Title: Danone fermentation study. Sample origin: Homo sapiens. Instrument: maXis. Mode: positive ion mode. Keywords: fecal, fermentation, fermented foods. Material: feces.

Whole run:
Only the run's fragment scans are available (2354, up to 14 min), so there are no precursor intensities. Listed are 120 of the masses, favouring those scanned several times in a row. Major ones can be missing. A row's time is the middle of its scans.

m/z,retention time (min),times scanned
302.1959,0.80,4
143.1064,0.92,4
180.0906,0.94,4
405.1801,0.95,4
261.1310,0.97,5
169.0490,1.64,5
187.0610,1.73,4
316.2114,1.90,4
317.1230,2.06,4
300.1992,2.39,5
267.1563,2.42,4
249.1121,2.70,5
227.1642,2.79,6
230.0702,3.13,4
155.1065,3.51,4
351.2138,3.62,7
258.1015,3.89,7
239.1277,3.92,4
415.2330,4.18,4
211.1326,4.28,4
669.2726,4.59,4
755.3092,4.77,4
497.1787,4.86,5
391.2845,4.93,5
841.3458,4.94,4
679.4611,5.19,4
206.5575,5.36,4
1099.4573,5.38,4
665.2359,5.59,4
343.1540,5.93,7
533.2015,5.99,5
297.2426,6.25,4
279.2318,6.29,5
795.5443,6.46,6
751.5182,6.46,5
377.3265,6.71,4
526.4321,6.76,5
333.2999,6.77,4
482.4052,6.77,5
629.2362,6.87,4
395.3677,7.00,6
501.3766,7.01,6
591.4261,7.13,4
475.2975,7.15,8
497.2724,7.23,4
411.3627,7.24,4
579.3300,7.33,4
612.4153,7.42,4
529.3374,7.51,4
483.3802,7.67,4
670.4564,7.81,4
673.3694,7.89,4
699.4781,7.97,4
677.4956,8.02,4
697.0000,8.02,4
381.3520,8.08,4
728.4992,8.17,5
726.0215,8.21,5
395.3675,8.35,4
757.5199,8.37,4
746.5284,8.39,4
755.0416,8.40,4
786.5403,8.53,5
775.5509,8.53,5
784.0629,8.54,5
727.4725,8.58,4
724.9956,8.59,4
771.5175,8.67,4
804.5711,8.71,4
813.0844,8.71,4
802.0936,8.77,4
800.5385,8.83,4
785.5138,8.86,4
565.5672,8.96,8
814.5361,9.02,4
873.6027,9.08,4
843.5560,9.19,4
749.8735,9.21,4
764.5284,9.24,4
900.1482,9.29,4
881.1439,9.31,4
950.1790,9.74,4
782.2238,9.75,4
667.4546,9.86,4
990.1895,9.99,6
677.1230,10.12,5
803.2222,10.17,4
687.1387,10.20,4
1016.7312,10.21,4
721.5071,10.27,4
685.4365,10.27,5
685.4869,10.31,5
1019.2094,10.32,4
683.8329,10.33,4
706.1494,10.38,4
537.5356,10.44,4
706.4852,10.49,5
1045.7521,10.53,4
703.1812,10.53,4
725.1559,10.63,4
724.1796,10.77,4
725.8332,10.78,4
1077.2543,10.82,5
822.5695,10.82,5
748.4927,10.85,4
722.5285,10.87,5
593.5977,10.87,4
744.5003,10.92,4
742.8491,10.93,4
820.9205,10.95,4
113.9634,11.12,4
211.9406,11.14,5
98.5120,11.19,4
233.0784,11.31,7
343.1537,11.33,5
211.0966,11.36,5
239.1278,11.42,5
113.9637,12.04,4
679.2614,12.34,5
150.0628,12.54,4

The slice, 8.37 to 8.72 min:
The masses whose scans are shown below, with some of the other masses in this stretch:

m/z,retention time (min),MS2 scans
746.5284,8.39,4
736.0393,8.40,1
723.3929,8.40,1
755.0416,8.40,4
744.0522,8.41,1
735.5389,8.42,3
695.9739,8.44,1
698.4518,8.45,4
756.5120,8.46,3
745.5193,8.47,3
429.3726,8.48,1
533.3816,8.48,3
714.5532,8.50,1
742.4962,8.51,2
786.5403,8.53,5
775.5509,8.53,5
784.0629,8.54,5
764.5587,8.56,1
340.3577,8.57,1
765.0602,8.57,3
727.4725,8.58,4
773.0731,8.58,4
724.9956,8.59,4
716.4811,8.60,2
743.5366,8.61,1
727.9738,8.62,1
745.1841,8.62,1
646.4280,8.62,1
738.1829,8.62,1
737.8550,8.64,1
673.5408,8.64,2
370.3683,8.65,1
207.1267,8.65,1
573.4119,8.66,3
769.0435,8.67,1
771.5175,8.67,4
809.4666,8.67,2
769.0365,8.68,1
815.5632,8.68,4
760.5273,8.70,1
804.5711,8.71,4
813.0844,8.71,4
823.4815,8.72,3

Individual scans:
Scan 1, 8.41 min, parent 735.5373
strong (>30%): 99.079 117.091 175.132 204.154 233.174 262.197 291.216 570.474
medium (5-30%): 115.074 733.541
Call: Fragments with one fitting formula: 117.091 C6H13O2+.

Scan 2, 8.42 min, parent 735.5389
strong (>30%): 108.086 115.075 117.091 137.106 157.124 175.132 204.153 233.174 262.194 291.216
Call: Not annotated.

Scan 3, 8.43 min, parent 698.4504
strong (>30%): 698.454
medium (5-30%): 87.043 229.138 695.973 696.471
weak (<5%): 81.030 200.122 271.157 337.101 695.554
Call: No annotation.

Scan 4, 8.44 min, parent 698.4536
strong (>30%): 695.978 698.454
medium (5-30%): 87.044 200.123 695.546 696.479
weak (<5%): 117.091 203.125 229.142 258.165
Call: Fragments with one fitting formula: 117.091 C6H13O2+, 87.044 C4H7O2+.

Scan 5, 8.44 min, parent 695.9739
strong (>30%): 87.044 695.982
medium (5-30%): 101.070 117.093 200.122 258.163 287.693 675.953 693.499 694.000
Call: Fragments with one fitting formula: 101.070 C4H9N2O+, 87.044 C4H7O2+.

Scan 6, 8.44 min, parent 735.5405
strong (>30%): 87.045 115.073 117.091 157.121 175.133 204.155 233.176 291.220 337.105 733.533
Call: Fragments with one fitting formula: 87.045 C4H7O2+.

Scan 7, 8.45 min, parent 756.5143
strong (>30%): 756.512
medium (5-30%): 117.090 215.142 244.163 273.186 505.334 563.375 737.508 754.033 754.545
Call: Best ion formula, uncertain: C41H75NO9P+. This scan alone may not settle the call.
Peak assignments:
756.512: C41H75NO9P+ (precursor)
563.375: C32H54NO5P+•
273.186: C18H25O2+
215.142: C15H19O+
117.090: C6H13O2+

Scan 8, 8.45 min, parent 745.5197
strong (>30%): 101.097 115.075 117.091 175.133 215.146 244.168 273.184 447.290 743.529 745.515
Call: Fragments with one fitting formula: 117.091 C6H13O2+, 101.097 C6H13O+.

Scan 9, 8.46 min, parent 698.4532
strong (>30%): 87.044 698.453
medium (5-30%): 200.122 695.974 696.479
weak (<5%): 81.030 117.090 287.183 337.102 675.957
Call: Fragments with one fitting formula: 87.044 C4H7O2+.

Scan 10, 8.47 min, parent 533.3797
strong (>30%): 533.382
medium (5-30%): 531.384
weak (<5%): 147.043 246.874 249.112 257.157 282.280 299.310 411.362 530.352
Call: No confident match or formula.

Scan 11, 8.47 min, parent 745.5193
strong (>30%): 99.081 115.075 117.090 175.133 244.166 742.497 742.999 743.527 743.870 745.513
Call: Fragments with one fitting formula: 99.081 C6H11O+.

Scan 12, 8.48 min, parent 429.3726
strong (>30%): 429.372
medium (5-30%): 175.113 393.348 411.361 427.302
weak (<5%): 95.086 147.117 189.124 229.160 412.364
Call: The ion is C29H49O2+.

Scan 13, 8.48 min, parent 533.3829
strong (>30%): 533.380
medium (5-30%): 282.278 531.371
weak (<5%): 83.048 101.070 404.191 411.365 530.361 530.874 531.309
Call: Fragments with one fitting formula: 101.070 C4H9N2O+.

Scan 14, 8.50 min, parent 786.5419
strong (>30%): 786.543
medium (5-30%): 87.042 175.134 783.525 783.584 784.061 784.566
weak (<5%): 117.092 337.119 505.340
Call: Best ion formula, uncertain: C46H77NO7P+. This scan alone may not settle the call.

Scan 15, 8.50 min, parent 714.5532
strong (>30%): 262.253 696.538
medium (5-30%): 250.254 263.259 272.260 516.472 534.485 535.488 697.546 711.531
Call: A weak lead: HexCer 34:2;O3, C40H75NO9, [M+H]+.
Peak assignments:
697.546: C40H75NO8+•
696.538: C40H74NO8+ (loss of H2O)
535.488: C38H63O+
534.485: C34H64NO3+
272.260: C16H34NO2+
262.253: C18H32N+
250.254: C17H32N+

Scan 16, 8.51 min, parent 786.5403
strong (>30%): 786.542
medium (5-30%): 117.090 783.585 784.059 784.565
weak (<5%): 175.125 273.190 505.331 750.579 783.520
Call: Best ion formula, uncertain: C46H77NO7P+. This scan alone may not settle the call.

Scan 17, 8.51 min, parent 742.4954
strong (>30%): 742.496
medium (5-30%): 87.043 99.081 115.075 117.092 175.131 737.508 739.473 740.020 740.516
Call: Fragments with one fitting formula: 117.092 C6H13O2+, 99.081 C6H11O+.

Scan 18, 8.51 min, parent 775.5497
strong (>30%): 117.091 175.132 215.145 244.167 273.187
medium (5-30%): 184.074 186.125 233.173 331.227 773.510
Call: Fragments with one fitting formula: 117.091 C6H13O2+.

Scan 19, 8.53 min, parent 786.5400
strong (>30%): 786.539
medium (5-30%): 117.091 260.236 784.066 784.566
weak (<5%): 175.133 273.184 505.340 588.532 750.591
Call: Best ion formula, uncertain: C46H77NO7P+. This scan alone may not settle the call.

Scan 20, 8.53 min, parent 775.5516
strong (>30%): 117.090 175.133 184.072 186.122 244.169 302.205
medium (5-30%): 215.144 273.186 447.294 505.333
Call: No confident match or formula.

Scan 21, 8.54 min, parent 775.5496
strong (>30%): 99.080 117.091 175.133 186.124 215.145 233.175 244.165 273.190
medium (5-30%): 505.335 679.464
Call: Not annotated.

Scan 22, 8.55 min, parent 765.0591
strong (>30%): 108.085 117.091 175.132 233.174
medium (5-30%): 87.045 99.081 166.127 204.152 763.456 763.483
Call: Fragments with one fitting formula: 117.091 C6H13O2+, 99.081 C6H11O+, 87.045 C4H7O2+.

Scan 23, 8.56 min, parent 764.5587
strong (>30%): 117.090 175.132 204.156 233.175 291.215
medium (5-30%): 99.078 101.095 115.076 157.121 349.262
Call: A weak lead: PC 36:4, C44H80NO8P, [M+H-H2O]+. This scan alone may not settle the call.
Peak assignments:
349.262: C21H35NO3+•
233.175: C12H25O4+
175.132: C9H19O3+
157.121: C9H17O2+
117.090: C6H13O2+
115.076: C6H11O2+
101.095: C6H13O+

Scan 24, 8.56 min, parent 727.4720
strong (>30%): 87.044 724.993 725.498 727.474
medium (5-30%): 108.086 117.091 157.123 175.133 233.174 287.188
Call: Fragments with one fitting formula: 117.091 C6H13O2+, 87.044 C4H7O2+.

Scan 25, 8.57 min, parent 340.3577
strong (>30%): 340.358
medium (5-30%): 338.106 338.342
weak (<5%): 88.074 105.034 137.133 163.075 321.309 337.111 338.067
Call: Best ion formula, uncertain: C22H46NO+.

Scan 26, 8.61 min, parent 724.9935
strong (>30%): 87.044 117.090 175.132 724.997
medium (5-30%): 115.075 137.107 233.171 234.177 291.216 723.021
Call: Fragments with one fitting formula: 137.107 C8H13N2+, 87.044 C4H7O2+.

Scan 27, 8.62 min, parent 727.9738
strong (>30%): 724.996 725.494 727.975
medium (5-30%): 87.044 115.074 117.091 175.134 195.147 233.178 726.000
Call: Fragments with one fitting formula: 87.044 C4H7O2+.

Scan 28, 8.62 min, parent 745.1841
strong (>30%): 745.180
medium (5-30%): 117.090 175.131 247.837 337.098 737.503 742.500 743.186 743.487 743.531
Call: Not annotated.

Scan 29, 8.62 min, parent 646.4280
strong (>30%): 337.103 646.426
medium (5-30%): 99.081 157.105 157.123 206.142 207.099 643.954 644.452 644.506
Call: Fragments with one fitting formula: 157.123 C9H17O2+, 99.081 C6H11O+.

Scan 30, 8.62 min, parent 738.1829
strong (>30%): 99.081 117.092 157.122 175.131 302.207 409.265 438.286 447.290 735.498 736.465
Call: Fragments with one fitting formula: 117.092 C6H13O2+, 99.081 C6H11O+.

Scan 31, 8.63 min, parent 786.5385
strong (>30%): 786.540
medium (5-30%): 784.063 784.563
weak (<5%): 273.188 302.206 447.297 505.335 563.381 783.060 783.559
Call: Best ion formula, uncertain: C46H77NO7P+. This scan alone may not settle the call.

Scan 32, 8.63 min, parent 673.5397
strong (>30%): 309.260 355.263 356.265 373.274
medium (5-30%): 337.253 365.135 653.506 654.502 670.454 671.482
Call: The ion is C42H73O6+. This scan alone may not settle the call.

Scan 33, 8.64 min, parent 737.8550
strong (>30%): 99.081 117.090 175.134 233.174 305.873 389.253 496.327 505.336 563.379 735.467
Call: Fragments with one fitting formula: 99.081 C6H11O+.

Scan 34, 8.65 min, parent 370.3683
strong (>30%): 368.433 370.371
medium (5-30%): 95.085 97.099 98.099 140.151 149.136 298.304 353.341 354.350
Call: Losses from the precursor: NH3 to 353.341. Fragments with one fitting formula: 95.085 C7H11+.

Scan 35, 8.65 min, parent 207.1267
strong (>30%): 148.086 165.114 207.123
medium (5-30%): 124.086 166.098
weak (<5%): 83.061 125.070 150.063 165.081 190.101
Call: No annotation.

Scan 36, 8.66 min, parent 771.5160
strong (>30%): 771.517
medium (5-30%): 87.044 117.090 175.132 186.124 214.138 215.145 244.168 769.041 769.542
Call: Fragments with one fitting formula: 87.044 C4H7O2+.

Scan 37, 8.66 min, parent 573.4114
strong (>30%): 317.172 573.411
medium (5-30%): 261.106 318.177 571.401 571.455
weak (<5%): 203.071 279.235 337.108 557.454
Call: Best ion formula, uncertain: C33H58NaO6+.
Peak assignments:
573.411: C33H58NaO6+ (precursor)
317.172: C17H26NaO4+
203.071: C12H11O3+

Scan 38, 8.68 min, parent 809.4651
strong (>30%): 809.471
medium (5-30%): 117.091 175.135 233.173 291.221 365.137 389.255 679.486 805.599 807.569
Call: Best ion formula, uncertain: C43H69O14+. This scan alone may not settle the call.

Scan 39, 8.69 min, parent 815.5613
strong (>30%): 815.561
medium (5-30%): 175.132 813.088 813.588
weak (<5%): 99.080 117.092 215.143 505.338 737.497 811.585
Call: Fragments with one fitting formula: 117.092 C6H13O2+.

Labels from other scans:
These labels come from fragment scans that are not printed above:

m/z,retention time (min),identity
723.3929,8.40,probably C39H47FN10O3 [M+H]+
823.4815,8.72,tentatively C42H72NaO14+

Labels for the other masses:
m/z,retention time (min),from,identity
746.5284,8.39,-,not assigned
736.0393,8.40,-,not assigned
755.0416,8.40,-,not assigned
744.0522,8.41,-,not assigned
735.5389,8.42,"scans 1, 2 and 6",not assigned
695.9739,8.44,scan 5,not assigned
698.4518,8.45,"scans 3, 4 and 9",not assigned
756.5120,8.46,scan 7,tentatively C41H75NO9P+
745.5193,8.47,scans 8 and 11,not assigned
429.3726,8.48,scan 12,probably C29H49O2+
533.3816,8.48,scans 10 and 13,not assigned
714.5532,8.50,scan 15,"tentatively HexCer 34:2;O3, C40H75NO9 [M+H]+"
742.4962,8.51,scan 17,not assigned
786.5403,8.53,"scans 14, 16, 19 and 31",tentatively C46H77NO7P+
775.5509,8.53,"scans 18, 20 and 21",not assigned
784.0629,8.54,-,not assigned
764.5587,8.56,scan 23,"tentatively PC 36:4, C44H80NO8P [M+H-H2O]+"
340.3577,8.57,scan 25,tentatively C22H46NO+
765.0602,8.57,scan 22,not assigned
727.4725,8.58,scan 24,not assigned
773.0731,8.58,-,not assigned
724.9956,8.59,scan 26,not assigned
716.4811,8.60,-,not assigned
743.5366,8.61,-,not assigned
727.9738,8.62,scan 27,not assigned
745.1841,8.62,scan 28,not assigned
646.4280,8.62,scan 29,not assigned
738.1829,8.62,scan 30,not assigned
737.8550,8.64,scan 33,not assigned
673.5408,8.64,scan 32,probably C42H73O6+
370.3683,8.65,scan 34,not assigned
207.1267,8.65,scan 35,not assigned
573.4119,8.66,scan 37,tentatively C33H58NaO6+
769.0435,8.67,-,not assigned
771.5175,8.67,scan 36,not assigned
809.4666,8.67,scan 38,tentatively C43H69O14+
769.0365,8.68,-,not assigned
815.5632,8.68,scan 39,not assigned
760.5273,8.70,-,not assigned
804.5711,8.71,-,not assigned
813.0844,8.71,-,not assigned